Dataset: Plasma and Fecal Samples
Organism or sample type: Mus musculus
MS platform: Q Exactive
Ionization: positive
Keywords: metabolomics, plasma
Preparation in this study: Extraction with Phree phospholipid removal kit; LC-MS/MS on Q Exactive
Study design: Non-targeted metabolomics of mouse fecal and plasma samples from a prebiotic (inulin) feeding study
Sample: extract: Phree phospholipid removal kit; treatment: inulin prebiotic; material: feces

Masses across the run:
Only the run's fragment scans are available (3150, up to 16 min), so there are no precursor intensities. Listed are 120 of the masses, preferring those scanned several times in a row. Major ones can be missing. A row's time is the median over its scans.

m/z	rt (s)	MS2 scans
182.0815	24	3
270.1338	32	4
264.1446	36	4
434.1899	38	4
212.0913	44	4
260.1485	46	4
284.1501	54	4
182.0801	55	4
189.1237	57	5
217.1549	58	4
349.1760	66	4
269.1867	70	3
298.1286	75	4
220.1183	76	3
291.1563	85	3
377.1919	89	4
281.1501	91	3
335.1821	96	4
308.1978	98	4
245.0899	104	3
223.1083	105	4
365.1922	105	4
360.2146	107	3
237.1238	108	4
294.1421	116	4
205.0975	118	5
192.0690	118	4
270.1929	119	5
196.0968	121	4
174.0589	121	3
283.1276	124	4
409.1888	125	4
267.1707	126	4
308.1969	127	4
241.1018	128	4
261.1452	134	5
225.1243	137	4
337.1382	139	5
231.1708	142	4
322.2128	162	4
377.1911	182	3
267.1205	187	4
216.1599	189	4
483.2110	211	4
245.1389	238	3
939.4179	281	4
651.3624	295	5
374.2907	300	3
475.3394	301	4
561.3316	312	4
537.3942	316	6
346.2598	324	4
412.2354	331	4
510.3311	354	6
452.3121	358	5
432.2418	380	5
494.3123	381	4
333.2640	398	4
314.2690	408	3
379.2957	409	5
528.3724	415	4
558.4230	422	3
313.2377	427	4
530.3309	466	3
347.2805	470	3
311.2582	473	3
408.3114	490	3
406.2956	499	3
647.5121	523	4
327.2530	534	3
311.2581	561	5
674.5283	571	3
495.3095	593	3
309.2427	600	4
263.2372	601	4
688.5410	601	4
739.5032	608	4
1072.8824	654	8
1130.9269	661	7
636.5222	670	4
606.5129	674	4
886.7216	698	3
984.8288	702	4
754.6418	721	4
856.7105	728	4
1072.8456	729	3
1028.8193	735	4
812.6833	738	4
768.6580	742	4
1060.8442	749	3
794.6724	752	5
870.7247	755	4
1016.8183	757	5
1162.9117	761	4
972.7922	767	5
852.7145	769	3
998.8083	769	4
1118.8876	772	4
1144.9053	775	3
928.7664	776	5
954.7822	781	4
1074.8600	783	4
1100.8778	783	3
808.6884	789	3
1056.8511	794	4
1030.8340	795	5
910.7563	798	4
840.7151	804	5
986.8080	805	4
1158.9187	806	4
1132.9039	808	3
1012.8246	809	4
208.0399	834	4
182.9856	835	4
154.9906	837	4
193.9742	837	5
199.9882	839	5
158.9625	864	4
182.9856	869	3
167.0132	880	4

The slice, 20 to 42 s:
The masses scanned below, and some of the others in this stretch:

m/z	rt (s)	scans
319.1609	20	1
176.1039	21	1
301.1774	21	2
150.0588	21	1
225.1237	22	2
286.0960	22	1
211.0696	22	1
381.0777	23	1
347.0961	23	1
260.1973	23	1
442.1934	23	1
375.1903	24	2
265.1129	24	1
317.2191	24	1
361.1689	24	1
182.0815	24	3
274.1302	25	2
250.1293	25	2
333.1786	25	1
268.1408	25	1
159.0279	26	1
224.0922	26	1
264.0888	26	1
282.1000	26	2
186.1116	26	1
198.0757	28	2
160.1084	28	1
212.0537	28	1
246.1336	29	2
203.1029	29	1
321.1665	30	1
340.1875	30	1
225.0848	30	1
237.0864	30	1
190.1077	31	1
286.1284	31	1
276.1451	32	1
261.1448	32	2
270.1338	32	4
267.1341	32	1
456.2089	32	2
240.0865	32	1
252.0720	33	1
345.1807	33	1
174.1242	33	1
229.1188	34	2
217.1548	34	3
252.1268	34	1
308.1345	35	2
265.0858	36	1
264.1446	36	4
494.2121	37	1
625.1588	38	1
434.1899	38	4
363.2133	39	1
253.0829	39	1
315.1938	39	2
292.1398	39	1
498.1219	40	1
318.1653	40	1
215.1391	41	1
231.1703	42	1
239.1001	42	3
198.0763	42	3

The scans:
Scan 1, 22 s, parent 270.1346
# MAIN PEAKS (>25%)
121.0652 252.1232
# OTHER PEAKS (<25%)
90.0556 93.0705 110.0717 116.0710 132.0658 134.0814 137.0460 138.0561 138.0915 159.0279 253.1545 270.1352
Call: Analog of 3-hydroxypentanoyl tyramine (CCC(O)CC(=O)NCCc1ccc(O)cc1); mass difference +31.9898, +O2. So [M+H]+ of C13H19NO5. The link is tentative.
Peaks: 93.0705 C7H9+ | 121.0652 C8H9O+ | 132.0658 C5H10NO3+ | 138.0915 C8H12NO+ | 252.1232 C13H18NO4+ (loss of H2O) | 270.1352 C13H20NO5+ precursor

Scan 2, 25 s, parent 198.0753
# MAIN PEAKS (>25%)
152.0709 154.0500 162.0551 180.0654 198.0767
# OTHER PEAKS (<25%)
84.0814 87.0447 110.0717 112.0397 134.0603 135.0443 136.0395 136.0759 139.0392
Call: Ion formula C9H12NO4+; adduct and structure open.
Peaks: 84.0814 C5H10N+ | 87.0447 C4H7O2+ | 112.0397 C5H6NO2+ (loss of C4H6O2) | 134.0603 C8H8NO+ (loss of CH2O2 + H2O) | 135.0443 C8H7O2+ (loss of CH5NO2) | 136.0395 C7H6NO2+ (loss of C2H6O2) | 136.0759 C8H10NO+ (loss of CH2O3) | 139.0392 C7H7O3+ (loss of C2H5NO) | 152.0709 C8H10NO2+ (loss of CH2O2) | 154.0500 C7H8NO3+ (loss of C2H4O) | 162.0551 C9H8NO2+ (loss of 2 H2O) | 180.0654 C9H10NO3+ (loss of H2O) | 198.0767 C9H12NO4+ precursor
Candidates for C9H11NO4 [M+H]+, with the chance of each: 0.37 CC(O)C1C(=O)N2C(C(=O)O)=CCC12 | 0.63 other

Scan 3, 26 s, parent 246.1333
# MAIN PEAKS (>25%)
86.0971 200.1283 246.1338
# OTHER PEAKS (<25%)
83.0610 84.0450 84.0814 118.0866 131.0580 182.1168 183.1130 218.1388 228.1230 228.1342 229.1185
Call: Ion formula C11H20NO5+; adduct and structure open. Likely class: Carboxylic acids and derivatives.
Peaks: 84.0450 C4H6NO+ | 84.0814 C5H10N+ | 86.0971 C5H12N+ | 118.0866 C5H12NO2+ | 200.1283 C10H18NO3+ (loss of CH2O2) | 218.1388 C10H20NO4+ (loss of CO) | 228.1230 C11H18NO4+ (loss of H2O) | 246.1338 C11H20NO5+ precursor

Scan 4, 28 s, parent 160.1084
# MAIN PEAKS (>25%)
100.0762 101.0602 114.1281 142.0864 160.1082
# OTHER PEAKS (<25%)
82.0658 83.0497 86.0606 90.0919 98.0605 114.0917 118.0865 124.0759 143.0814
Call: Likely formula C6H13N3O2 ([M+H]+, ion C6H14N3O2+).
Peaks: 82.0658 C5H8N+ (loss of CH6N2O2) | 83.0497 C5H7O+ (loss of CH7N3O) | 86.0606 C4H8NO+ (loss of C2H6N2O) | 90.0919 C4H12NO+ (loss of C2H2N2O) | 98.0605 C5H8NO+ (loss of CH6N2O) | 100.0762 C5H10NO+ (loss of CH4N2O) | 101.0602 C5H9O2+ (loss of CH5N3) | 118.0865 C5H12NO2+ (loss of CH2N2) | 143.0814 C6H11N2O2+ (loss of NH3) | 160.1082 C6H14N3O2+ precursor
Candidates for C6H13N3O2 [M+H]+, with the chance of each: 0.14 delta-guanidinovaleric acid, N=C(N)NCCCCC(=O)O | 0.86 other

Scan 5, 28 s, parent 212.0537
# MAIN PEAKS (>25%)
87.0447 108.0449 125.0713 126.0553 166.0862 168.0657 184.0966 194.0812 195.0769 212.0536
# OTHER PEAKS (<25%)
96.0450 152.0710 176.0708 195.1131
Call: Ion formula C7H11NNaO5+; adduct and structure open. Another ion of the same compound would help confirm this.

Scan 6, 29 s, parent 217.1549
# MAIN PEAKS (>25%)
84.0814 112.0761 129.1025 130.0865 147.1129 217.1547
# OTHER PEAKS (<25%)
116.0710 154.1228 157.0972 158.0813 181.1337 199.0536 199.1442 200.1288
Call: [M+H]+, C10H20N2O3, CCCC(=O)NC(CCCCN)C(=O)O, Lys-C4:0 [level 2] Alternative with the same formula: C4:0 N-Acyl Lysine (CCCC(=O)NCCCCC(N)C(=O)O).
Peaks: 84.0814 C5H10N+ | 112.0761 C6H10NO+ | 116.0710 C5H10NO2+ | 129.1025 C6H13N2O+ (loss of C4H8O2) | 130.0865 C6H12NO2+ (loss of C4H9NO) | 147.1129 C6H15N2O2+ (loss of C4H6O) | 154.1228 C9H16NO+ (loss of CH5NO2) | 181.1337 C10H17N2O+ (loss of 2 H2O) | 199.1442 C10H19N2O2+ (loss of H2O) | 200.1288 C10H18NO3+ (loss of NH3) | 217.1547 C10H21N2O3+ precursor

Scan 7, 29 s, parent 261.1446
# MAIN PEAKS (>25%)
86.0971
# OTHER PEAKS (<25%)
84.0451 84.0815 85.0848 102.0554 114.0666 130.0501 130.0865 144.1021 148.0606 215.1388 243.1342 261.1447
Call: [M+H]+ of C11H20N2O5. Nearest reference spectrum Leu-Glu, C(CC(=O)O)C(NC(=O)C(N)CC(C)C)C(=O)O; the fit is partial, so an isomer is as likely. Could also be Isoleucylglutamate (CCC(C)C(N)C(=O)NC(CCC(=O)O)C(=O)O). (Carboxylic acids and derivatives).
Peaks: 84.0451 C4H6NO+ | 84.0815 C5H10N+ | 86.0971 C5H12N+ | 102.0554 C4H8NO2+ | 130.0501 C5H8NO3+ | 130.0865 C6H12NO2+ | 148.0606 C5H10NO4+ | 215.1388 C10H19N2O3+ (loss of CH2O2) | 243.1342 C11H19N2O4+ (loss of H2O) | 261.1447 C11H21N2O5+ precursor

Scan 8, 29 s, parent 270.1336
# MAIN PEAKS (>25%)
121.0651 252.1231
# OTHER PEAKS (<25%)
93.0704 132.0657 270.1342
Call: Likely formula C13H19NO5 ([M+H]+, ion C13H20NO5+).
Peaks: 121.0651 C8H9O+ | 132.0657 C5H10NO3+ | 252.1231 C13H18NO4+ (loss of H2O) | 270.1342 C13H20NO5+ precursor

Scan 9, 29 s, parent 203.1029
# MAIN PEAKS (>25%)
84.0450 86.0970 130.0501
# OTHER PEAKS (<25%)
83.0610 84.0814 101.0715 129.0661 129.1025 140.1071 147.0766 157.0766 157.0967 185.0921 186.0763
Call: Likely formula C8H14N2O4 ([M+H]+, ion C8H15N2O4+). Likely class: Carboxylic acids and derivatives.
Peaks: 83.0610 C4H7N2+ | 84.0450 C4H6NO+ | 84.0814 C5H10N+ | 86.0970 C5H12N+ | 129.0661 C5H9N2O2+ (loss of C3H6O2) | 129.1025 C6H13N2O+ (loss of C2H2O3) | 130.0501 C5H8NO3+ (loss of C3H7NO) | 147.0766 C5H11N2O3+ (loss of C3H4O)
Candidates for C8H14N2O4 [M+H]+, with the chance of each: 0.16 propionylglutamine, CCC(=O)NC(CCC(N)=O)C(=O)O | 0.04 2,2-bis(propanoylamino)acetic acid, CCC(=O)NC(NC(=O)CC)C(=O)O | 0.80 other

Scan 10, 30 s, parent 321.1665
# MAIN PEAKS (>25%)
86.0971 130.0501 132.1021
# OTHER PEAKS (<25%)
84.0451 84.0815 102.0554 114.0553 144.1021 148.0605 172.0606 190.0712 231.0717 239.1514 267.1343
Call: Likely formula C13H24N2O7 ([M+H]+, ion C13H25N2O7+). This scan alone may not settle the call.
Peaks: 84.0451 C4H6NO+ | 86.0971 C5H12N+ | 114.0553 C5H8NO2+ | 130.0501 C5H8NO3+ | 132.1021 C6H14NO2+ | 148.0605 C5H10NO4+ | 172.0606 C7H10NO4+ | 190.0712 C7H12NO5+

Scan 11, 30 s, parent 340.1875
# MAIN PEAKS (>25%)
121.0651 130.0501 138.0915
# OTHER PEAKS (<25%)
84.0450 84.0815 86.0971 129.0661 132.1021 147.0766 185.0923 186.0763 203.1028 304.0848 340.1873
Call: Fragments with one fitting formula: 147.0766 C5H11N2O3+, 130.0501 C5H8NO3+, 129.0661 C5H9N2O2+, 121.0651 C8H9O+, 86.0971 C5H12N+, 84.0450 C4H6NO+. Ranked ion formulas (unconfirmed): C16H26N3O5+, score 0.47.

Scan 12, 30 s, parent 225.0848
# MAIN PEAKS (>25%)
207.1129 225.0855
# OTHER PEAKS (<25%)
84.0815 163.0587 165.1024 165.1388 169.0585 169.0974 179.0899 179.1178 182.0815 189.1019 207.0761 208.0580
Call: Elutes with scan 9, and the two masses fit one molecule, C8H14N2O4, as [M+H]+ there and [M+Na]+ here. That would make the ion C8H14N2NaO4+.

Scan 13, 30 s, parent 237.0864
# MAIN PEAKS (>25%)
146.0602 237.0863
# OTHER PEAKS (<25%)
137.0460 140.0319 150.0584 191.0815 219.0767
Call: Ion formula C11H13N2O4+; adduct and structure open.
Peaks: 146.0602 C9H8NO+ (loss of C2H5NO3) | 219.0767 C11H11N2O3+ (loss of H2O) | 237.0863 C11H13N2O4+ precursor
Candidates for C11H12N2O4 [M+H]+, with the chance of each: 0.34 3-(3-hydroxy-2-oxo-2,3-dihydro-1H-indol-3-yl)-alanine, NC(CC1(O)C(=O)Nc2ccccc21)C(=O)O | 0.06 O=C(O)C(Cc1c[nH]c2ccc(O)cc12)NO | 0.04 Formylkynurenine, NC(CC(=O)c1ccccc1NC=O)C(=O)O | 0.56 other

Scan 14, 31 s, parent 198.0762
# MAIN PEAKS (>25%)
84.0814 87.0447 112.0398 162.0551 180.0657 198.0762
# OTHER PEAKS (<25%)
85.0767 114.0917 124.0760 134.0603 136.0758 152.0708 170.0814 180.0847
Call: Ion formula C9H12NO4+; adduct and structure open.
Peaks: 84.0814 C5H10N+ | 87.0447 C4H7O2+ | 112.0398 C5H6NO2+ (loss of C4H6O2) | 114.0917 C6H12NO+ (loss of C3O3) | 124.0760 C7H10NO+ (loss of C2H2O3) | 134.0603 C8H8NO+ (loss of CH2O2 + H2O) | 136.0758 C8H10NO+ (loss of CH2O3) | 152.0708 C8H10NO2+ (loss of CH2O2) | 162.0551 C9H8NO2+ (loss of 2 H2O) | 170.0814 C8H12NO3+ (loss of CO) | 180.0657 C9H10NO3+ (loss of H2O) | 198.0762 C9H12NO4+ precursor
Candidates for C9H11NO4 [M+H]+, with the chance of each: 0.37 CC(O)C1C(=O)N2C(C(=O)O)=CCC12 | 0.63 other

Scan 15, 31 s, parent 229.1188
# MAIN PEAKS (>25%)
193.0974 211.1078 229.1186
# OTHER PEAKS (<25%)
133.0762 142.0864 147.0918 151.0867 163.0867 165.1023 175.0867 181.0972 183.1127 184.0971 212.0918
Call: Likely formula C10H16N2O4 ([M+H]+, ion C10H17N2O4+). Likely class: Diazines.
Peaks: 133.0762 C8H9N2+ | 142.0864 C7H12NO2+ (loss of C3H5NO2) | 147.0918 C9H11N2+ | 151.0867 C8H11N2O+ (loss of C2H6O3) | 163.0867 C9H11N2O+ | 165.1023 C9H13N2O+ (loss of CH2O2 + H2O) | 175.0867 C10H11N2O+ (loss of 3 H2O) | 181.0972 C9H13N2O2+ (loss of CH4O2) | 183.1127 C9H15N2O2+ (loss of CH2O2) | 184.0971 C9H14NO3+ (loss of CH3NO) | 193.0974 C10H13N2O2+ (loss of 2 H2O) | 211.1078 C10H15N2O3+ (loss of H2O) | 212.0918 C10H14NO4+ (loss of NH3) | 229.1186 C10H17N2O4+ precursor

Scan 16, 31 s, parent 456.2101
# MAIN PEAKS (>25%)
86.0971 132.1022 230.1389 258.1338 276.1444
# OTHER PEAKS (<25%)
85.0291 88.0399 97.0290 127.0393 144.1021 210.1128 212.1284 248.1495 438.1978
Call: Likely formula C18H33NO12 ([M+H]+, ion C18H34NO12+).
Peaks: 85.0291 C4H5O2+ | 86.0971 C5H12N+ | 88.0399 C3H6NO2+ | 97.0290 C5H5O2+ | 127.0393 C6H7O3+ | 132.1022 C6H14NO2+ | 144.1021 C7H14NO2+ | 210.1128 C11H16NO3+ | 212.1284 C11H18NO3+ | 230.1389 C11H20NO4+ | 248.1495 C11H22NO5+ | 258.1338 C12H20NO5+ | 276.1444 C12H22NO6+ | 438.1978 C18H32NO11+ (loss of H2O)
Candidates for C18H33NO12 [M+H]+, with the chance of each: 0.23 CC(C)CC(NCC1(O)OCC(O)C(OC2OC(CO)C(O)C(O)C2O)C1O)C(=O)O | 0.13 CC(C)CC(NCC1(O)OC(CO)C(OC2OC(CO)C(O)C(O)C2O)C1O)C(=O)O | 0.64 other

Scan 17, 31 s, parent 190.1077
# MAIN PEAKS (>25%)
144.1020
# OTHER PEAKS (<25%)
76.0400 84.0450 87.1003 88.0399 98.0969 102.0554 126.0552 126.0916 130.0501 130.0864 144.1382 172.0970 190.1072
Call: Ion formula C8H16NO4+; adduct and structure open. Likely class: Carboxylic acids and derivatives.
Peaks: 88.0399 C3H6NO2+ | 98.0969 C6H12N+ (loss of C2H4O4) | 130.0501 C5H8NO3+ (loss of C3H8O) | 144.1020 C7H14NO2+ (loss of CH2O2) | 190.1072 C8H16NO4+ precursor

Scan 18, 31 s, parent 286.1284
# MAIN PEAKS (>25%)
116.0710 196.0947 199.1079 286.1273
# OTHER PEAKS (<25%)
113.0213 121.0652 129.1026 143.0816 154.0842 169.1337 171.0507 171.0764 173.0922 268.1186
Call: Likely formula C11H21NO6 ([M+Na]+, ion C11H21NNaO6+).
Peaks: 113.0213 C3H6NaO3+ | 116.0710 C5H10NO2+ | 121.0652 C8H9O+ | 154.0842 C6H13NNaO2+ | 196.0947 C8H15NNaO3+ (loss of C3H6O3) | 286.1273 C11H21NNaO6+ precursor

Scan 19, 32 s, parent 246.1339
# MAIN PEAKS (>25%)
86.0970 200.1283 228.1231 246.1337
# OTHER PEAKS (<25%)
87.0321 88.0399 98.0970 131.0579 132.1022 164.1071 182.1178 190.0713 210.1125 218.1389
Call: Ion formula C11H20NO5+; adduct and structure open. Likely class: Carboxylic acids and derivatives.
Peaks: 86.0970 C5H12N+ | 88.0399 C3H6NO2+ | 98.0970 C6H12N+ | 164.1071 C10H14NO+ | 182.1178 C10H16NO2+ (loss of CH2O2 + H2O) | 200.1283 C10H18NO3+ (loss of CH2O2) | 218.1389 C10H20NO4+ (loss of CO) | 228.1231 C11H18NO4+ (loss of H2O) | 246.1337 C11H20NO5+ precursor

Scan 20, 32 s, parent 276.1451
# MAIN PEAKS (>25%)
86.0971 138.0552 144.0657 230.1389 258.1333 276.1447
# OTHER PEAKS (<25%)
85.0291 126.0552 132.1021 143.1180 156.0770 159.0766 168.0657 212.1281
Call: Ion formula probably C12H22NO6+. This scan alone may not settle the call.
Peaks: 85.0291 C4H5O2+ | 86.0971 C5H12N+ | 126.0552 C6H8NO2+ | 132.1021 C6H14NO2+ | 138.0552 C7H8NO2+ | 144.0657 C6H10NO3+ | 212.1281 C11H18NO3+ (loss of CH2O2 + H2O) | 230.1389 C11H20NO4+ (loss of CH2O2) | 258.1333 C12H20NO5+ (loss of H2O) | 276.1447 C12H22NO6+ precursor
Candidates for C12H23NO7 [M+H-H2O]+, with the chance of each: 0.20 CC(C)CC(NC(C=O)C(O)C(O)C(O)CO)C(=O)O | 0.05 CC(C)CC(NCC(=O)C(O)C(O)C(O)CO)C(=O)O | 0.75 other

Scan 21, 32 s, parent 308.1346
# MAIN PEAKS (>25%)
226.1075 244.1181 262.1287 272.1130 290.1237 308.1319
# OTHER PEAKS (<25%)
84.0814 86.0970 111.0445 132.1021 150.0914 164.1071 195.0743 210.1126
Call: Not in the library, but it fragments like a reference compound (CC(C)CC(NC(C=O)C(O)C(O)C(O)CO)C(=O)O) offset by +13.9793 = +O -H2. Ion C12H22NO8+, neutral C12H21NO8. The scaffold is a hypothesis.
Peaks: 86.0970 C5H12N+ | 132.1021 C6H14NO2+ | 164.1071 C10H14NO+ | 210.1126 C11H16NO3+ | 226.1075 C11H16NO4+ | 244.1181 C11H18NO5+ (loss of CH2O2 + H2O) | 262.1287 C11H20NO6+ (loss of CH2O2) | 272.1130 C12H18NO6+ (loss of 2 H2O) | 290.1237 C12H20NO7+ (loss of H2O) | 308.1319 C12H22NO8+ precursor

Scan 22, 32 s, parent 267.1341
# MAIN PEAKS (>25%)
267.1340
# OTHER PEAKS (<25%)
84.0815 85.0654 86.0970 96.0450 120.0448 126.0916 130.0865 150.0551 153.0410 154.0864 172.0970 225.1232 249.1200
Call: Ion formula C13H19N2O4+; adduct and structure open. Likely class: Carboxylic acids and derivatives.
Peaks: 84.0815 C5H10N+ | 85.0654 C5H9O+ | 86.0970 C5H12N+ | 96.0450 C5H6NO+ | 120.0448 C7H6NO+ | 126.0916 C7H12NO+ | 130.0865 C6H12NO2+ | 150.0551 C8H8NO2+ | 154.0864 C8H12NO2+ | 172.0970 C8H14NO3+ (loss of C5H5NO) | 225.1232 C11H17N2O3+ (loss of C2H2O) | 267.1340 C13H19N2O4+ precursor
Candidates for C13H18N2O4 [M+H]+, with the chance of each: 0.12 CC(=O)NC(CCCCn1ccc(=O)cc1)C(=O)O (in silico) | 0.03 CC(=O)NC(CCCC[n+]1cccc(O)c1)C(=O)[O-] (in silico) | 0.85 other

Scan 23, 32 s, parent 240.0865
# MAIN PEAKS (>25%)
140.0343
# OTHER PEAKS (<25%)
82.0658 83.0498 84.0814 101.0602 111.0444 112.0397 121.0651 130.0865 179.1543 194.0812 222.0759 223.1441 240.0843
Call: Likely formula C11H13NO5 ([M+H]+, ion C11H14NO5+). Likely class: Pyridines and derivatives.
Peaks: 83.0498 C5H7O+ | 101.0602 C5H9O2+ | 111.0444 C6H7O2+ | 112.0397 C5H6NO2+ | 121.0651 C8H9O+ | 140.0343 C6H6NO3+ | 194.0812 C10H12NO3+ (loss of CH2O2) | 240.0843 C11H14NO5+ precursor

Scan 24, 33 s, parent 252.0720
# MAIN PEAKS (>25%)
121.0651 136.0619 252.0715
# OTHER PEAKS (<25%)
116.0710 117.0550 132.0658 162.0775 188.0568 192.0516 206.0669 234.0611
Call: Likely formula C9H9N5O4 ([M+H]+, ion C9H10N5O4+).
Peaks: 136.0619 C5H6N5+ | 162.0775 C7H8N5+ (loss of C2H2O4) | 188.0568 C8H6N5O+ (loss of CH2O2 + H2O) | 192.0516 C7H6N5O2+ (loss of C2H4O2) | 206.0669 C8H8N5O2+ (loss of CH2O2) | 252.0715 C9H10N5O4+ precursor
Candidates for C9H9N5O4 [M+H]+, with the chance of each: 0.43 2-(6-aminopurin-9-yl)butanedioic acid, Nc1ncnc2c1ncn2C(CC(=O)O)C(=O)O | 0.33 2-(9H-purin-6-ylamino)butanedioic acid, O=C(O)CC(Nc1ncnc2[nH]cnc12)C(=O)O | 0.24 other

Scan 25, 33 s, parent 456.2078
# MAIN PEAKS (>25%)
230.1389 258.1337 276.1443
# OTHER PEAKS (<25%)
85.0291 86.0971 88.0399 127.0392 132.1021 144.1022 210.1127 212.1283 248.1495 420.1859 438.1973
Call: Ion formula C18H34NO12+; adduct and structure open.
Peaks: 85.0291 C4H5O2+ | 86.0971 C5H12N+ | 88.0399 C3H6NO2+ | 127.0392 C6H7O3+ | 132.1021 C6H14NO2+ | 144.1022 C7H14NO2+ | 210.1127 C11H16NO3+ | 212.1283 C11H18NO3+ | 230.1389 C11H20NO4+ | 248.1495 C11H22NO5+ | 258.1337 C12H20NO5+ | 276.1443 C12H22NO6+ | 420.1859 C18H30NO10+ (loss of 2 H2O) | 438.1973 C18H32NO11+ (loss of H2O)

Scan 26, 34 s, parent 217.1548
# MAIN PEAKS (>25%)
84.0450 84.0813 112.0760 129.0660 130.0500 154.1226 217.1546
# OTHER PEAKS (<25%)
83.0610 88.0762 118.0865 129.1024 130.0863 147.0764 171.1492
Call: Likely formula C10H20N2O3 ([M+H]+, ion C10H21N2O3+). Likely class: Carboxylic acids and derivatives.
Peaks: 83.0610 C4H7N2+ | 84.0450 C4H6NO+ | 84.0813 C5H10N+ | 88.0762 C4H10NO+ | 112.0760 C6H10NO+ | 118.0865 C5H12NO2+ (loss of C5H9NO) | 129.0660 C5H9N2O2+ (loss of C5H12O) | 129.1024 C6H13N2O+ (loss of C4H8O2) | 130.0500 C5H8NO3+ (loss of C5H13N) | 130.0863 C6H12NO2+ (loss of C4H9NO) | 147.0764 C5H11N2O3+ (loss of C5H10) | 154.1226 C9H16NO+ (loss of CH5NO2) | 171.1492 C9H19N2O+ (loss of CH2O2) | 217.1546 C10H21N2O3+ precursor

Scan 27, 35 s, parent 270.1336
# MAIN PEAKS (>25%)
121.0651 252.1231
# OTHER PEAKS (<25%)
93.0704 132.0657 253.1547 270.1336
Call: Likely formula C13H19NO5 ([M+H]+, ion C13H20NO5+).
Peaks: 121.0651 C8H9O+ | 132.0657 C5H10NO3+ | 252.1231 C13H18NO4+ (loss of H2O) | 270.1336 C13H20NO5+ precursor

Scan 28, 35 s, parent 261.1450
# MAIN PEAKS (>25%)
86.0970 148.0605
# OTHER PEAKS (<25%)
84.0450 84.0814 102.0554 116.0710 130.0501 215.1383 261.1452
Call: Tentative: Leu-Glu (C11H20N2O5, [M+H]+), C(C)(C)CC(N)C(=O)NC(CCC(=O)O)C(=O)O, or a close isomer. Could also be Isoleucylglutamate (CCC(C)C(N)C(=O)NC(CCC(=O)O)C(=O)O). (Carboxylic acids and derivatives).
Peaks: 84.0450 C4H6NO+ | 84.0814 C5H10N+ | 86.0970 C5H12N+ | 102.0554 C4H8NO2+ | 116.0710 C5H10NO2+ | 130.0501 C5H8NO3+ | 148.0605 C5H10NO4+ | 261.1452 C11H21N2O5+ precursor

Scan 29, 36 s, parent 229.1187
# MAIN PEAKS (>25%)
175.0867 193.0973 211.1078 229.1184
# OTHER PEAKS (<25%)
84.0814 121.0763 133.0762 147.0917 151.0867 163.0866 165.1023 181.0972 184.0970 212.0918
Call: Likely formula C10H16N2O4 ([M+H]+, ion C10H17N2O4+). Likely class: Diazines.
Peaks: 84.0814 C5H10N+ | 121.0763 C7H9N2+ | 133.0762 C8H9N2+ | 147.0917 C9H11N2+ | 151.0867 C8H11N2O+ (loss of C2H6O3) | 163.0866 C9H11N2O+ | 165.1023 C9H13N2O+ (loss of CH2O2 + H2O) | 175.0867 C10H11N2O+ (loss of 3 H2O) | 181.0972 C9H13N2O2+ (loss of CH4O2) | 184.0970 C9H14NO3+ (loss of CH3NO) | 193.0973 C10H13N2O2+ (loss of 2 H2O) | 211.1078 C10H15N2O3+ (loss of H2O) | 212.0918 C10H14NO4+ (loss of NH3) | 229.1184 C10H17N2O4+ precursor

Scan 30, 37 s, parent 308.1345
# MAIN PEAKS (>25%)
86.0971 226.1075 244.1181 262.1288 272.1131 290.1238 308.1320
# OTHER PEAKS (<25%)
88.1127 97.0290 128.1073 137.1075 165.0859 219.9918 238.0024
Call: Likely formula C12H21NO8 ([M+H]+, ion C12H22NO8+). Likely class: Carboxylic acids and derivatives.
Peaks: 86.0971 C5H12N+ | 88.1127 C5H14N+ | 97.0290 C5H5O2+ | 128.1073 C7H14NO+ | 226.1075 C11H16NO4+ | 244.1181 C11H18NO5+ (loss of CH2O2 + H2O) | 262.1288 C11H20NO6+ (loss of CH2O2) | 272.1131 C12H18NO6+ (loss of 2 H2O) | 290.1238 C12H20NO7+ (loss of H2O) | 308.1320 C12H22NO8+ precursor
Candidates for C12H21NO8 [M+H]+, with the chance of each: 0.10 CC(C)CC(NC(=O)C1OC(O)C(O)C(O)C1O)C(=O)O (in silico) | 0.90 other

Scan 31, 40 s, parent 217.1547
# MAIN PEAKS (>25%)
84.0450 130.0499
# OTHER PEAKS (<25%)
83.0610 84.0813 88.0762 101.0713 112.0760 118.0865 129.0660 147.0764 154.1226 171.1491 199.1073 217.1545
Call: Likely formula C10H20N2O3 ([M+H]+, ion C10H21N2O3+). Likely class: Carboxylic acids and derivatives.
Peaks: 83.0610 C4H7N2+ | 84.0450 C4H6NO+ | 84.0813 C5H10N+ | 88.0762 C4H10NO+ | 101.0713 C4H9N2O+ | 112.0760 C6H10NO+ | 118.0865 C5H12NO2+ (loss of C5H9NO) | 129.0660 C5H9N2O2+ (loss of C5H12O) | 130.0499 C5H8NO3+ (loss of C5H13N) | 147.0764 C5H11N2O3+ (loss of C5H10) | 154.1226 C9H16NO+ (loss of CH5NO2) | 171.1491 C9H19N2O+ (loss of CH2O2) | 217.1545 C10H21N2O3+ precursor

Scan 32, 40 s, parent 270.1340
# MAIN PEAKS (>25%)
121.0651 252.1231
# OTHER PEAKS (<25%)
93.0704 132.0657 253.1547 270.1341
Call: Likely formula C13H19NO5 ([M+H]+, ion C13H20NO5+).
Peaks: 121.0651 C8H9O+ | 132.0657 C5H10NO3+ | 252.1231 C13H18NO4+ (loss of H2O) | 270.1341 C13H20NO5+ precursor

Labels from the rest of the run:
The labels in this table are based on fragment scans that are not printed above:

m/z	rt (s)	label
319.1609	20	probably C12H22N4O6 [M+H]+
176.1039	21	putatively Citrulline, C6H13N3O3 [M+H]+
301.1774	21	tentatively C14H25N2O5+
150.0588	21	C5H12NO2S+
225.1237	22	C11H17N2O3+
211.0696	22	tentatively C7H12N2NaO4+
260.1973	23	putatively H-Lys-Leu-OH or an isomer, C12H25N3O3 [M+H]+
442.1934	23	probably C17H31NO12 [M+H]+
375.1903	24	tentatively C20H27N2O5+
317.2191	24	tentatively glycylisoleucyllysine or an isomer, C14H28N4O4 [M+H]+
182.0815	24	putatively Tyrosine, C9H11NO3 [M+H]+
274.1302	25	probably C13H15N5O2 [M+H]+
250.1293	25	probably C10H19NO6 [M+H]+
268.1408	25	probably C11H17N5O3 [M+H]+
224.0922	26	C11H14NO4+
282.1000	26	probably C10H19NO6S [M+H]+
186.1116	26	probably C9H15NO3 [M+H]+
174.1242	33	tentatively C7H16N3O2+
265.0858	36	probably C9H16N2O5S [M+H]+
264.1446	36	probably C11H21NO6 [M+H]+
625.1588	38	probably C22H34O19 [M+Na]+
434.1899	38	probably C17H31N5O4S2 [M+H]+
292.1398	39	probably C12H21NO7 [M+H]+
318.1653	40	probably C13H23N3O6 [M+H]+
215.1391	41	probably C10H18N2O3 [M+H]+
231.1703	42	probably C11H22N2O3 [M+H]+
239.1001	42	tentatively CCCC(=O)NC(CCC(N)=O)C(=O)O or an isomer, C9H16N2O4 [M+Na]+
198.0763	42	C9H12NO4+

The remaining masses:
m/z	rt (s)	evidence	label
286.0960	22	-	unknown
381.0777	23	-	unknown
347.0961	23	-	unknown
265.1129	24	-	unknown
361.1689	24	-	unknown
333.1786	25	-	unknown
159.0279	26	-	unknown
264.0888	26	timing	probably [M+H-H2O]+ of the molecule that gives 282.1000 (C10H19NO6S)
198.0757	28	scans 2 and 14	C9H12NO4+
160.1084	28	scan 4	probably C6H13N3O2 [M+H]+
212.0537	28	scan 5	probably C7H11NNaO5+
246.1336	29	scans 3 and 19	C11H20NO5+
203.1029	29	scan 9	probably C8H14N2O4 [M+H]+
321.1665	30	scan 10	probably C13H24N2O7 [M+H]+
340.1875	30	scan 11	unknown
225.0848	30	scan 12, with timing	probably [M+Na]+ of the molecule that gives 203.1029 (C8H14N2O4)
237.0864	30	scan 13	C11H13N2O4+
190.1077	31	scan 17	C8H16NO4+
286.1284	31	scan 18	probably C11H21NO6 [M+Na]+
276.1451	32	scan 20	tentatively C12H22NO6+
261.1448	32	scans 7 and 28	tentatively Leu-Glu or an isomer, C11H20N2O5 [M+H]+
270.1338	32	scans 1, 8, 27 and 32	probably C13H19NO5 [M+H]+
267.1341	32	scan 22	C13H19N2O4+
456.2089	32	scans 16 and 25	probably C18H33NO12 [M+H]+
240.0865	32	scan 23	probably C11H13NO5 [M+H]+
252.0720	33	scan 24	probably C9H9N5O4 [M+H]+
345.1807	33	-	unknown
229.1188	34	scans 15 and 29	probably C10H16N2O4 [M+H]+
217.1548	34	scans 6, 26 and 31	putatively Lys-C4:0 or an isomer, C10H20N2O3 [M+H]+
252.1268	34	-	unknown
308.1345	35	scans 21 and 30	probably C12H21NO8 [M+H]+
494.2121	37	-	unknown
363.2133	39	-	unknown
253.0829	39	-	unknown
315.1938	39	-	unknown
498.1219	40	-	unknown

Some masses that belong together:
- At 26 s, 2 masses probably come from one molecule, C10H19NO6S: 282.1000 [M+H]+ and 264.0888 [M+H-H2O]+.
- At 29 s, 2 masses probably come from one molecule, C8H14N2O4: 203.1029 [M+H]+ and 225.0848 [M+Na]+.